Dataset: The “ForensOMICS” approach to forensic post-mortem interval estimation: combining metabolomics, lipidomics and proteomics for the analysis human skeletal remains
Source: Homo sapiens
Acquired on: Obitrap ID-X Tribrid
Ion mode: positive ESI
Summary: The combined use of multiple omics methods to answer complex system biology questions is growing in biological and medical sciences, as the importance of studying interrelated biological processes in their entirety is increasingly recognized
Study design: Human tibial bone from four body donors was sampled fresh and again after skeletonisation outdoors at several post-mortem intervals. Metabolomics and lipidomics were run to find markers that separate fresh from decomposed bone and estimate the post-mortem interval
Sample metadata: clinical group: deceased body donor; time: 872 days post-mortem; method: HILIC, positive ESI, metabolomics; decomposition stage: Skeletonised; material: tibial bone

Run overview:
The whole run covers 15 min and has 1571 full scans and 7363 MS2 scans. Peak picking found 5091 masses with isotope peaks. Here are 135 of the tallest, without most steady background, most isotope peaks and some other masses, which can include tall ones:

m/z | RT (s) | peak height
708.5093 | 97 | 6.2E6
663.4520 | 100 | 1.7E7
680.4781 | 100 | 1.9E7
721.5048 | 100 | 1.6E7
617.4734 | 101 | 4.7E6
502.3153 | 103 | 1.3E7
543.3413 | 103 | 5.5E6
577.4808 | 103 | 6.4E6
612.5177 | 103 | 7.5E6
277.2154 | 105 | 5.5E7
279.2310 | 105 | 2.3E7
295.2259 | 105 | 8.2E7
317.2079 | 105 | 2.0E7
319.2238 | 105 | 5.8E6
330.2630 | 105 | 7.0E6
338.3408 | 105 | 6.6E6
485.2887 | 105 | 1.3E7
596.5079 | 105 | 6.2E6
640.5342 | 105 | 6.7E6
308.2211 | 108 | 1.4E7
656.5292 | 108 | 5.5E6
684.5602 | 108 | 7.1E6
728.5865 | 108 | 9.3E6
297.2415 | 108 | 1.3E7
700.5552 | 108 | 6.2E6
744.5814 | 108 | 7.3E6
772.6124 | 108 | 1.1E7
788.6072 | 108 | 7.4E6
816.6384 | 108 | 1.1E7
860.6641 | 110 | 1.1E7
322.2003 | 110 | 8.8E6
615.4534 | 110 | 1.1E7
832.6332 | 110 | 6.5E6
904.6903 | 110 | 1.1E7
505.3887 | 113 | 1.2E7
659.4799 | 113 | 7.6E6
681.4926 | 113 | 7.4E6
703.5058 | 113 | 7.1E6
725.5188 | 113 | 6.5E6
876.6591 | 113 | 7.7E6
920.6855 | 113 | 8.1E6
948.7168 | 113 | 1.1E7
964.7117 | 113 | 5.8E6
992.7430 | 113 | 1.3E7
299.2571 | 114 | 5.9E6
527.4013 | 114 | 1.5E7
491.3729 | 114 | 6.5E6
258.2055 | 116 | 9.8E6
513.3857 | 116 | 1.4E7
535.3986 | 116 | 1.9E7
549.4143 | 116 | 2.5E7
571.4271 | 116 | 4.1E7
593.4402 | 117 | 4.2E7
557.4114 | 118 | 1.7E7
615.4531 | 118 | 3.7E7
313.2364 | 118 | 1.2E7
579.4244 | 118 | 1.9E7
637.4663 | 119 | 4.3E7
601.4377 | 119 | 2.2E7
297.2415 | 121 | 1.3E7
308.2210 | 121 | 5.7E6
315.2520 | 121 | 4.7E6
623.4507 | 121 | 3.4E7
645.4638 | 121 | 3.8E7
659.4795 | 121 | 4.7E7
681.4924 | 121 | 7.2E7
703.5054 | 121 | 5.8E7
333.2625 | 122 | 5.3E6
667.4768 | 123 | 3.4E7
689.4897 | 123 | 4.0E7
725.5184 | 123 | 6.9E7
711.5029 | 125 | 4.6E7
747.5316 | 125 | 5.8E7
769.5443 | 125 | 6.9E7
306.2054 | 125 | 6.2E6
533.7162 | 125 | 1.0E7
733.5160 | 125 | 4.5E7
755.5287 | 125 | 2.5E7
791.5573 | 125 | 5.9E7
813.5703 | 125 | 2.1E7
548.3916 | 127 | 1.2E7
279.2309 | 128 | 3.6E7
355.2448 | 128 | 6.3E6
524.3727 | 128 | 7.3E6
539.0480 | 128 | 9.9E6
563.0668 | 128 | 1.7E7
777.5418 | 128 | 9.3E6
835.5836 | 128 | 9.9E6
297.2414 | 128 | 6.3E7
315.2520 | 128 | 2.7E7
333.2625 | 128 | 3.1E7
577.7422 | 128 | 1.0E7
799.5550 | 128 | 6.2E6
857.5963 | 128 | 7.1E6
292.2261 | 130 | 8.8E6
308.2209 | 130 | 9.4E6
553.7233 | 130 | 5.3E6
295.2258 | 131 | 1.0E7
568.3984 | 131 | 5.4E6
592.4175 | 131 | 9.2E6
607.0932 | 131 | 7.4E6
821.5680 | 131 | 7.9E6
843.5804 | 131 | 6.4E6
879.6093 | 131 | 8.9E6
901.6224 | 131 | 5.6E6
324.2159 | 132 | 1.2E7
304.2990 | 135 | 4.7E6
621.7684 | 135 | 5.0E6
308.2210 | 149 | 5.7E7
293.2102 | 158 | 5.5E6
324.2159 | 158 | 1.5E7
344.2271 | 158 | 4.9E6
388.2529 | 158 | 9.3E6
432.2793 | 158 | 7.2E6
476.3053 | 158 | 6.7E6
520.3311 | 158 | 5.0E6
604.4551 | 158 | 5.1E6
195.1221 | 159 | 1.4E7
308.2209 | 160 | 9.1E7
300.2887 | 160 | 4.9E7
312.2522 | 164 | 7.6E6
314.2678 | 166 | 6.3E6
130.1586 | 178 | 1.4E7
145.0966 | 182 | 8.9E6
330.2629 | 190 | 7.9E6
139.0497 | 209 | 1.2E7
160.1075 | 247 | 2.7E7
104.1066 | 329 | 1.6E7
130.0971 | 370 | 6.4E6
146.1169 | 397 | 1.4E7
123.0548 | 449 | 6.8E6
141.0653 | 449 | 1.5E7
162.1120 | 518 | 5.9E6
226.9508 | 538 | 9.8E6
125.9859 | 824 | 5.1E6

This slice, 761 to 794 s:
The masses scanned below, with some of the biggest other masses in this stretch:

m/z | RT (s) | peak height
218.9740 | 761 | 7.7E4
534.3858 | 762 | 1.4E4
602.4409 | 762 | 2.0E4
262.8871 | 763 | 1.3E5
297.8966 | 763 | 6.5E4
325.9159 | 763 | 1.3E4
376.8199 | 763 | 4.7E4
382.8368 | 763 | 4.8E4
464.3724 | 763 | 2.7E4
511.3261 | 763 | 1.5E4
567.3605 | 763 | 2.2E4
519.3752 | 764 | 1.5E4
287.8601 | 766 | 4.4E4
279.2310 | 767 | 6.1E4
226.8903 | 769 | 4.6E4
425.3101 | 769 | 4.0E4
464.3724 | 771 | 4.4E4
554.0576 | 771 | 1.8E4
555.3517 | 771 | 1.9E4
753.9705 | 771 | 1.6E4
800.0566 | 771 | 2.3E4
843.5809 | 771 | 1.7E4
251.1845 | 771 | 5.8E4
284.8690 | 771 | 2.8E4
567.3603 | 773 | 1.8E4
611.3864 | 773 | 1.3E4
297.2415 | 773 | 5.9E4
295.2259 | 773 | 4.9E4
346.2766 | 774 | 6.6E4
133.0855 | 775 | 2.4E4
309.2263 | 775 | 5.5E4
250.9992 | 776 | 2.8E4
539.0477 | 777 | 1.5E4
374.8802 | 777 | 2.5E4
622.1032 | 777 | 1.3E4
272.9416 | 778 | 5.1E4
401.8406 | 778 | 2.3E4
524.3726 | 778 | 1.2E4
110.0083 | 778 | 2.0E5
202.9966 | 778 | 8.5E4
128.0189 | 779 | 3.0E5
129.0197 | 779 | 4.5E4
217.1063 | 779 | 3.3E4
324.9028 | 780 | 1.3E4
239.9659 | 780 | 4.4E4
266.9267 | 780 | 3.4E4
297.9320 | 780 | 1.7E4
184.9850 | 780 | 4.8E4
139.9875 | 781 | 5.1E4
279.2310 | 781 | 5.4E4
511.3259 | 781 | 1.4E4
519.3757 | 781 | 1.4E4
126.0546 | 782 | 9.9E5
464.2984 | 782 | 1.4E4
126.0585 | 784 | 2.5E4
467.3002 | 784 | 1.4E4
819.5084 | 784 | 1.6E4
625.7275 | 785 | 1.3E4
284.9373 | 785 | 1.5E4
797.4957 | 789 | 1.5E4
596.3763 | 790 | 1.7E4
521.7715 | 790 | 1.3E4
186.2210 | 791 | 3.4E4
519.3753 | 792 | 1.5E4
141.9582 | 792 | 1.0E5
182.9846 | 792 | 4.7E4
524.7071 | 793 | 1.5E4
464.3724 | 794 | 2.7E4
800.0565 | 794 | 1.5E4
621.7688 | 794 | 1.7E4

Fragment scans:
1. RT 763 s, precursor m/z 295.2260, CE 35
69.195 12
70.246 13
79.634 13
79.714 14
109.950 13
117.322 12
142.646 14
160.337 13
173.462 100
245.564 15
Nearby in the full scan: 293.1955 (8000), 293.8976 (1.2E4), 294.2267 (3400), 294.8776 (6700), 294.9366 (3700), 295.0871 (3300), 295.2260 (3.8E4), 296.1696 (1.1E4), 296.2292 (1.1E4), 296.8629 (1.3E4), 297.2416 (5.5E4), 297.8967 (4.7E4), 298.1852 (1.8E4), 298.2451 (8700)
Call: Best ion formula, uncertain: C18H31O3+. This scan alone may not settle the call. Much of the strong signal is not assigned to this ion.

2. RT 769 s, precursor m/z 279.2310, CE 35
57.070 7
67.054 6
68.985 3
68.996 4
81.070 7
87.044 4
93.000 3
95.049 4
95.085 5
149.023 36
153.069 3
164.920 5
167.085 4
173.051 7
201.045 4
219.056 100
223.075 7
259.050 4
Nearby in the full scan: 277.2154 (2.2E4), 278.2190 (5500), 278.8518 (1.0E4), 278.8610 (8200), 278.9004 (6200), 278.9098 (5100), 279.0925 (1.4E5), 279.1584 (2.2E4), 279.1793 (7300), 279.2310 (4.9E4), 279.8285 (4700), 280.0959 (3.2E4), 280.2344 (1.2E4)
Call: The ion is C18H31O2+. Another ion of the same compound would help confirm this. Much of the strong signal is not assigned to this ion. The spectrum may be mixed.

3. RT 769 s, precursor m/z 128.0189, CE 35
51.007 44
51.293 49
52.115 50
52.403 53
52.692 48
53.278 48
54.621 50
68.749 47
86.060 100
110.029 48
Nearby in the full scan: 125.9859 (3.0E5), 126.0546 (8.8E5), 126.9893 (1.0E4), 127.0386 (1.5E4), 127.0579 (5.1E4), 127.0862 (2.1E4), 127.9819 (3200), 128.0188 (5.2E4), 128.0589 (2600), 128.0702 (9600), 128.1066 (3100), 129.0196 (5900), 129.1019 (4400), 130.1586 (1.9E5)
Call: Likely magnesium adduct ion: MgC3H6NO3+. This scan alone may not settle the call. (p = 0.78)

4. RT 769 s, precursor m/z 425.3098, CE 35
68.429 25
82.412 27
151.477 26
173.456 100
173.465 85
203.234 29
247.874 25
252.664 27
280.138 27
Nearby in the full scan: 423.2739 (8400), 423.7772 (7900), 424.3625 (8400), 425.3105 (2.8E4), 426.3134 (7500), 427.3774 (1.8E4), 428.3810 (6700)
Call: Best ion formula, uncertain: C21H45O8+. This scan alone may not settle the call. Much of the strong signal is not assigned to this ion.

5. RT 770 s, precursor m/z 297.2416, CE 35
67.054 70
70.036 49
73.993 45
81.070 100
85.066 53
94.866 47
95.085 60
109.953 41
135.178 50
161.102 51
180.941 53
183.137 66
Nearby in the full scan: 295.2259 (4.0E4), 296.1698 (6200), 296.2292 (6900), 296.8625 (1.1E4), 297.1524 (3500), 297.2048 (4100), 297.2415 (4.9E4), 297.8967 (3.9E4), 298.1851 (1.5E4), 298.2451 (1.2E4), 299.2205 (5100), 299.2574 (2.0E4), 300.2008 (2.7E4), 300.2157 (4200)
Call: The ion is C18H33O3+. Much of the strong signal is not assigned to this ion.

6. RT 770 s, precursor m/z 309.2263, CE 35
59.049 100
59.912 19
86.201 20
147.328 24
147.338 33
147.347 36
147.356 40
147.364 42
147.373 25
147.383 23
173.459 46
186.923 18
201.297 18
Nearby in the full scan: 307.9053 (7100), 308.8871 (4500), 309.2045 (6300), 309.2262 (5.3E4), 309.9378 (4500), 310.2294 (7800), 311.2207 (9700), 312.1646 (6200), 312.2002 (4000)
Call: Tentatively PPG (5), CC(O)COC(C)COC(C)COC(C)COC(C)CO (C15H32O6, [M+H]+). Much of the strong signal is not assigned to this ion.

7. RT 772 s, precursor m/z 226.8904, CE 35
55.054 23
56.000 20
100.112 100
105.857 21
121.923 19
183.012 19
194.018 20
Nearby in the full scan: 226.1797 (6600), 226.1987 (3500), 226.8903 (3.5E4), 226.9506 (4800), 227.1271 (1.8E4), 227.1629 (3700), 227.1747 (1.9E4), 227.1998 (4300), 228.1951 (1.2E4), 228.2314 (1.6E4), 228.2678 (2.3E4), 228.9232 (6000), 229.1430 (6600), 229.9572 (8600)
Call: Unknown. The spectrum may be mixed.

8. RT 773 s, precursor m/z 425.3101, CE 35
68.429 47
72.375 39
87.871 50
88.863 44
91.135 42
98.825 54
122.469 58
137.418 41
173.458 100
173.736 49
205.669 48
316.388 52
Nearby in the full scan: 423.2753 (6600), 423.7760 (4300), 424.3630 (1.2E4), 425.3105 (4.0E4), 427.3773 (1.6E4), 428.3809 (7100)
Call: Best ion formula, uncertain: C21H45O8+. This scan alone may not settle the call. Much of the strong signal is not assigned to this ion.

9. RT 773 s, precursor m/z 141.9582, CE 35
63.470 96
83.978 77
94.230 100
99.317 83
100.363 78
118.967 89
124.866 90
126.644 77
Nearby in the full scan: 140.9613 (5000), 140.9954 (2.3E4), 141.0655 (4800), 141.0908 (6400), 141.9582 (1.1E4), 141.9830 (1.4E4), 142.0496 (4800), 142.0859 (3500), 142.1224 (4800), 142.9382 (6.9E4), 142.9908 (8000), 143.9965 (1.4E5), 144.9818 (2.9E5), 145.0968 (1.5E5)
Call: Likely inorganic or metal-containing ion. This scan alone may not settle the call. (p = 0.78) The spectrum may be mixed.

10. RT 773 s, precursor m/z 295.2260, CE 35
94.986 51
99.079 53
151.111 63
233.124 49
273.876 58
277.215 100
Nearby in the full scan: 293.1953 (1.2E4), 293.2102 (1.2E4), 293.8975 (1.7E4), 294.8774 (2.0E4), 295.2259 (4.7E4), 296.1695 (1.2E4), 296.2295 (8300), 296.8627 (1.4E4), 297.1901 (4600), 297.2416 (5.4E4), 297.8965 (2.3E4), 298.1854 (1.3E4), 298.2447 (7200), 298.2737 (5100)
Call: Likely formula C18H30O3 ([M+H]+, ion C18H31O3+). (p = 0.74).
Fragment ions:
- m/z 277.215 C18H29O2+ loss of H2O
- m/z 151.111 C10H15O+
- m/z 99.079 C6H11O+

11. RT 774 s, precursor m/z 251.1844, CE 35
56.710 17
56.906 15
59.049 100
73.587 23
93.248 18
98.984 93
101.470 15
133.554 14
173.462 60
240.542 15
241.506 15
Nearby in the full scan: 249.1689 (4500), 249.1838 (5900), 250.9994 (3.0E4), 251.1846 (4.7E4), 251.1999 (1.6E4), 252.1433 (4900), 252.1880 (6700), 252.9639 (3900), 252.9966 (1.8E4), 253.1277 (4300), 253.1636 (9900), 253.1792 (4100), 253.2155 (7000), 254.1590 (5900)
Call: The ion is C12H27O5+. This scan alone may not settle the call. Much of the strong signal is not assigned to this ion. The spectrum may be mixed.

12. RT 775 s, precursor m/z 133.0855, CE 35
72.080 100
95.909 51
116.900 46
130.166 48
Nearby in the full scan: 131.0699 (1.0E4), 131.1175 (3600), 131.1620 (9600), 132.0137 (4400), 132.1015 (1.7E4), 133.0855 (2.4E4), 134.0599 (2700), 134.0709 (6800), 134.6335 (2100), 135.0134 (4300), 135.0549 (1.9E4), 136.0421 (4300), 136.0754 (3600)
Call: Likely formula C6H12O3 ([M+H]+, ion C6H13O3+). Much of the strong signal is not assigned to this ion.

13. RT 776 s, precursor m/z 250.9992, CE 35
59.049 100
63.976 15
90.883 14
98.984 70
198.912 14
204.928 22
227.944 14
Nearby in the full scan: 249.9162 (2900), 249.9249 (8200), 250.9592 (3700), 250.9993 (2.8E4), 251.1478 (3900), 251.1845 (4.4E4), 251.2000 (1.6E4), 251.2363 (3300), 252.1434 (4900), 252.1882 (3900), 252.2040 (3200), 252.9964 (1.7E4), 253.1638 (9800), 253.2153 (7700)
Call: Best ion formula, uncertain: C6H14Cl2O4P+. This scan alone may not settle the call. (p = 0.69) The spectrum may be mixed.
Fragment ions:
- m/z 59.049 C3H7O+
Chance of each structure for C6H13Cl2O4P [M+H]+:
- Bis-(1-chloro-2-propyl) phosphate, CC(CCl)OP(=O)(O)OC(C)CCl (0.33)
- other (0.67)

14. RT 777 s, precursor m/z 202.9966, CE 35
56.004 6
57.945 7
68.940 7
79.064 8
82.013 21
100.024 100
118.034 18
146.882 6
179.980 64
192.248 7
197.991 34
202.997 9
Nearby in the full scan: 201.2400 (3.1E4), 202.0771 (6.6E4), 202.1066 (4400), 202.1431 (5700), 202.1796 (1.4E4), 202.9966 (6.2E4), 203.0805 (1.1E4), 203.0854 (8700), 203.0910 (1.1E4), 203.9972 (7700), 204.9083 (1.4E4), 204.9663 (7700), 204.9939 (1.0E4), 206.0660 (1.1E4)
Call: Likely magnesium adduct ion: MgC4H7N2O4S+. (p = 0.50)

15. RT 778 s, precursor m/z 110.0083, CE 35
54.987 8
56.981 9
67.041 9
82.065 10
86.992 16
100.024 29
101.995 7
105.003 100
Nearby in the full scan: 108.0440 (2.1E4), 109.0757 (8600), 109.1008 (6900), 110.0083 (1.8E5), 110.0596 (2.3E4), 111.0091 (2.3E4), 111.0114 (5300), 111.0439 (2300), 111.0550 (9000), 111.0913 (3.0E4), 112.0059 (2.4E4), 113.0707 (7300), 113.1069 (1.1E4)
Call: Likely magnesium adduct ion: MgC3H4NO2+. (p = 0.96)

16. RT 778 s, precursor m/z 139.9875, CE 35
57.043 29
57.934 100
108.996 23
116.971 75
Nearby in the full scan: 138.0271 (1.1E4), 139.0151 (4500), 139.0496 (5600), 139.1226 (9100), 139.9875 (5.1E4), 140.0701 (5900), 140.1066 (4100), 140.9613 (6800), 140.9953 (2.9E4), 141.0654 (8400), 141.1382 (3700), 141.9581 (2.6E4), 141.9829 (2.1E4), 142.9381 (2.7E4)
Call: Likely inorganic or metal-containing ion. (p = 0.65)

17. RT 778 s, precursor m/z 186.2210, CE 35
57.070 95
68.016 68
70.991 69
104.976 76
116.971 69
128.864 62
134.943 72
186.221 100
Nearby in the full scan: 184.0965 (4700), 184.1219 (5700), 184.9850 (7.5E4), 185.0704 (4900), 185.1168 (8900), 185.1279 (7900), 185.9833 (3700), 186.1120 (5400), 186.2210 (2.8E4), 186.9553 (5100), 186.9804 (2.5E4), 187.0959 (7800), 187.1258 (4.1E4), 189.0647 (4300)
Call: Best ion formula, uncertain: C12H28N+. Much of the strong signal is not assigned to this ion.

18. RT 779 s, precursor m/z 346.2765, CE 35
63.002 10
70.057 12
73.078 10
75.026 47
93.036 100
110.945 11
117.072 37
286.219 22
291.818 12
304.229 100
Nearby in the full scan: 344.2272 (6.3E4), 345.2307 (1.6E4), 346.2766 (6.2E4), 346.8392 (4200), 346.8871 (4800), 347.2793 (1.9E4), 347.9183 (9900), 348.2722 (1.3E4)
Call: Mass differences fit C3H6 to 304.229. Tentative formulas, best first: C19H40NO2S+, score 0.69. The first would be C19H39NO2S as [M+H]+. Assuming C19H40NO2S+: assigned ions: 304.229 C16H34NO2S+, 286.219 C16H32NOS+, 117.072 C6H13S+, 93.036 C3H9OS+, 75.026 C3H7S+.

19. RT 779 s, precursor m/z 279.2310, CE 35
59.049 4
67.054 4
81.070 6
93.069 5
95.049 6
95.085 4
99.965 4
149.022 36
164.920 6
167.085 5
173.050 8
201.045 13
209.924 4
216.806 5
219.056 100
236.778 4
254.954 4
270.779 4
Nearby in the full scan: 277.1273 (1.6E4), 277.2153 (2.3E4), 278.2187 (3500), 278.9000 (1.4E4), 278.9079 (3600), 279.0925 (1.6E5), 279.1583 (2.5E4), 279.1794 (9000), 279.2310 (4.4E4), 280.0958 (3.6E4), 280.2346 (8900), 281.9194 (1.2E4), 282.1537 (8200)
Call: The ion is C18H31O2+. Another ion of the same compound would help confirm this. The spectrum may be mixed.

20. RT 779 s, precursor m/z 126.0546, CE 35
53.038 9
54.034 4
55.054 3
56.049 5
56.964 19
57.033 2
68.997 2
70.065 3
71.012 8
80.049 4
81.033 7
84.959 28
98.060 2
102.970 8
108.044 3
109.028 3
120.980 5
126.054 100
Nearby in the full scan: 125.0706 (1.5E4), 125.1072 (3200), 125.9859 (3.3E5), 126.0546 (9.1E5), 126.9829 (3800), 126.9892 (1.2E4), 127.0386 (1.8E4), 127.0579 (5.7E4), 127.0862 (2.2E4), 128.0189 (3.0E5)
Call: Likely formula C6H7NO2 ([M+H]+, ion C6H8NO2+).

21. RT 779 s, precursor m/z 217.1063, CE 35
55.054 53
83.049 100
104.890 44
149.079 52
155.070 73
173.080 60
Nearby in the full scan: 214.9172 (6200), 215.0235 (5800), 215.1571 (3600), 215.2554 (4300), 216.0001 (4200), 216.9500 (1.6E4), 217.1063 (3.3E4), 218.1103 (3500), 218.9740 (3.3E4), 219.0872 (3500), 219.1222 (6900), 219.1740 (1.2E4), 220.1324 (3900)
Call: Likely formula C10H16O5 ([M+H]+, ion C10H17O5+). (p = 0.71).
Fragment ions:
- m/z 173.080 C8H13O4+ loss of C2H4O
- m/z 155.070 C8H11O3+ loss of C2H6O2
- m/z 83.049 C5H7O+
- m/z 55.054 C4H7+

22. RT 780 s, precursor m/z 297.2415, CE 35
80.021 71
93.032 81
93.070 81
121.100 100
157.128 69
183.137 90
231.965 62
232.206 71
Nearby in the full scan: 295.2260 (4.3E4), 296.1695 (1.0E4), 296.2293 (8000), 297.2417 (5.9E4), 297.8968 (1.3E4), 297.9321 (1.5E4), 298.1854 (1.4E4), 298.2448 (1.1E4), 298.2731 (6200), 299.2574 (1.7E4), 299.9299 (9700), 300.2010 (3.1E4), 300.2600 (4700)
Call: A weak lead: FA 18:2;O, C18H32O3, [M+H]+. Much of the strong signal is not assigned to this ion.

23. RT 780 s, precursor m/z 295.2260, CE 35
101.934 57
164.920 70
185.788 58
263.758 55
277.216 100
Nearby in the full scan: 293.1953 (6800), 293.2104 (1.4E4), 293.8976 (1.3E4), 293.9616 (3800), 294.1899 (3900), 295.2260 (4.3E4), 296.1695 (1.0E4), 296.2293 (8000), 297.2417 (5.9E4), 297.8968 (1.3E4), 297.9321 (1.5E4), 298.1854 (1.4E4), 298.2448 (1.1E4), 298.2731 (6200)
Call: The ion is C18H31O3+. Much of the strong signal is not assigned to this ion.

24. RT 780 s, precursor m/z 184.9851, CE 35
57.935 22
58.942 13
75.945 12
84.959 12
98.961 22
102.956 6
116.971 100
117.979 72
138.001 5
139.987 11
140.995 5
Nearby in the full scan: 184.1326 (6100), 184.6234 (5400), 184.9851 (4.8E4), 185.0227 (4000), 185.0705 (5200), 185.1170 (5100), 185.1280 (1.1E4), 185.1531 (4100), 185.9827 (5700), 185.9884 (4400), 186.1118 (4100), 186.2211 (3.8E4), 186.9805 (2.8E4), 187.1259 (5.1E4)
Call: Likely inorganic or metal-containing ion. (p = 0.80)

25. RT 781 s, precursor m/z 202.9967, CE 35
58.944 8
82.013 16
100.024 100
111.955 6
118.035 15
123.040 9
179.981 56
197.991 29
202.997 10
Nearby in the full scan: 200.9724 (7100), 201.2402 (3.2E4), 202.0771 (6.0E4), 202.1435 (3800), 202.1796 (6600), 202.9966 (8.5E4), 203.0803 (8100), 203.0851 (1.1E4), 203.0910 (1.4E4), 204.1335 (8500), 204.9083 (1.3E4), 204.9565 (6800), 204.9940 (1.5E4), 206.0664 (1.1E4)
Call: Likely magnesium adduct ion: MgC4H7N2O4S+. (p = 0.50)

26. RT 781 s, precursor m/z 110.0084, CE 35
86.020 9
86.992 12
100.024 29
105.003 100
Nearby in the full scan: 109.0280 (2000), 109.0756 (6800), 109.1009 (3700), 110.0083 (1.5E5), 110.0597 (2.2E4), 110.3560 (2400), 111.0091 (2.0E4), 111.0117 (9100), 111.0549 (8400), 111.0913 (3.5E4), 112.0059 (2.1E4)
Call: Likely magnesium adduct ion: MgC3H4NO2+. (p = 0.96)

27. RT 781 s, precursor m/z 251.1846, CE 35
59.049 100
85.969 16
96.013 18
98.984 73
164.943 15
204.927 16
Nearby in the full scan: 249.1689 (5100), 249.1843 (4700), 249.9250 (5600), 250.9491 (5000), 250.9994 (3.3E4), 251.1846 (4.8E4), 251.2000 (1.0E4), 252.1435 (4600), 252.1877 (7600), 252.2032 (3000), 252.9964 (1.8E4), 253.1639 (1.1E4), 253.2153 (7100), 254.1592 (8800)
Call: The ion is C12H27O5+. This scan alone may not settle the call. Much of the strong signal is not assigned to this ion.

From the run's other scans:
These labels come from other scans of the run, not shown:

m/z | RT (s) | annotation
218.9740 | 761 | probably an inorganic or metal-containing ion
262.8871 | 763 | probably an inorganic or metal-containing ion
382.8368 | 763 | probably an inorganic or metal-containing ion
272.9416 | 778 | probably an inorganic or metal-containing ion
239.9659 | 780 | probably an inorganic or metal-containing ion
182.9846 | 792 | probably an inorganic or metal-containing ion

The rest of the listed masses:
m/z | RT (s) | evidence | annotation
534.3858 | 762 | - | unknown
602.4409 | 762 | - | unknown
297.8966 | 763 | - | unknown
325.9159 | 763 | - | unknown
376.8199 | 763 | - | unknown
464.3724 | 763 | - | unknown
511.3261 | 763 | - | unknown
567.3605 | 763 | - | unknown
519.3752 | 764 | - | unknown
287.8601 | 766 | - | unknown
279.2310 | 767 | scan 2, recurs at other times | probably C18H31O2+ (the spectrum may be mixed) (perhaps background, or a peak's tail)
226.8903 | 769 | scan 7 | unknown
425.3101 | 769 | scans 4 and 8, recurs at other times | tentatively C21H45O8+ (the spectrum may be mixed) (perhaps background, or a peak's tail)
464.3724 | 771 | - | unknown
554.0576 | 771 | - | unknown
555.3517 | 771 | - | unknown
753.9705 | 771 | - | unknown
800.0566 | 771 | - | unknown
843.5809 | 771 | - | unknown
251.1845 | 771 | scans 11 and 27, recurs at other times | probably C12H27O5+ (the spectrum may be mixed) (perhaps background, or a peak's tail)
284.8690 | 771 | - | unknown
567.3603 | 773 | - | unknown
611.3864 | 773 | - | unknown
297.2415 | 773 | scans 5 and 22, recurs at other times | tentatively FA 18:2;O, C18H32O3 [M+H]+ (the spectrum may be mixed) (perhaps background, or a peak's tail)
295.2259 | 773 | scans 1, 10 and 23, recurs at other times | probably C18H30O3 [M+H]+ (perhaps background, or a peak's tail)
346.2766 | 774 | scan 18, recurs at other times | unknown (perhaps background, or a peak's tail)
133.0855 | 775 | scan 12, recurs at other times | probably C6H12O3 [M+H]+ (the spectrum may be mixed) (perhaps background, or a peak's tail)
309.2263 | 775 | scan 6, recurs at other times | tentatively PPG (5), C15H32O6 [M+H]+ (the spectrum may be mixed), usually a lab contaminant (perhaps background, or a peak's tail)
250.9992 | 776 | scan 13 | tentatively C6H14Cl2O4P+ (the spectrum may be mixed)
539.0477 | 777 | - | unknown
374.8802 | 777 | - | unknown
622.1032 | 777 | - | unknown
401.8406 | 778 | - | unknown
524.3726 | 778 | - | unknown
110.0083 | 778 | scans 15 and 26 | probably a magnesium adduct ion
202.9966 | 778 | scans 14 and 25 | probably a magnesium adduct ion
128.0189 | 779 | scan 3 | probably a magnesium adduct ion
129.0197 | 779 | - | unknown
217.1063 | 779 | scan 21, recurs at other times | probably C10H16O5 [M+H]+ (perhaps background, or a peak's tail)
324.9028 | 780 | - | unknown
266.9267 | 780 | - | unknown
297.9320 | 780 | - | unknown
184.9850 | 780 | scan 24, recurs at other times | probably an inorganic or metal-containing ion (perhaps background, or a peak's tail)
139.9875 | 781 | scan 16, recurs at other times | probably an inorganic or metal-containing ion (perhaps background, or a peak's tail)
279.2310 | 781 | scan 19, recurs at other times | probably C18H31O2+ (the spectrum may be mixed) (perhaps background, or a peak's tail)
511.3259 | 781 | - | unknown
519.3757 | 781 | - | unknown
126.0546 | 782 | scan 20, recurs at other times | probably C6H7NO2 [M+H]+ (perhaps background, or a peak's tail)
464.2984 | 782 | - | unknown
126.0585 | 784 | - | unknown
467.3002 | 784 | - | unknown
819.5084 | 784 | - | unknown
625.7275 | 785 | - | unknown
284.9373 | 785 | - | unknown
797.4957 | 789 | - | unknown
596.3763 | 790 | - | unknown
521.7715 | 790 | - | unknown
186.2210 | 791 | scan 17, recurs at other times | tentatively C12H28N+ (the spectrum may be mixed) (perhaps background, or a peak's tail)
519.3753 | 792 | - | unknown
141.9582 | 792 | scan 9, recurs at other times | probably an inorganic or metal-containing ion (perhaps background, or a peak's tail)
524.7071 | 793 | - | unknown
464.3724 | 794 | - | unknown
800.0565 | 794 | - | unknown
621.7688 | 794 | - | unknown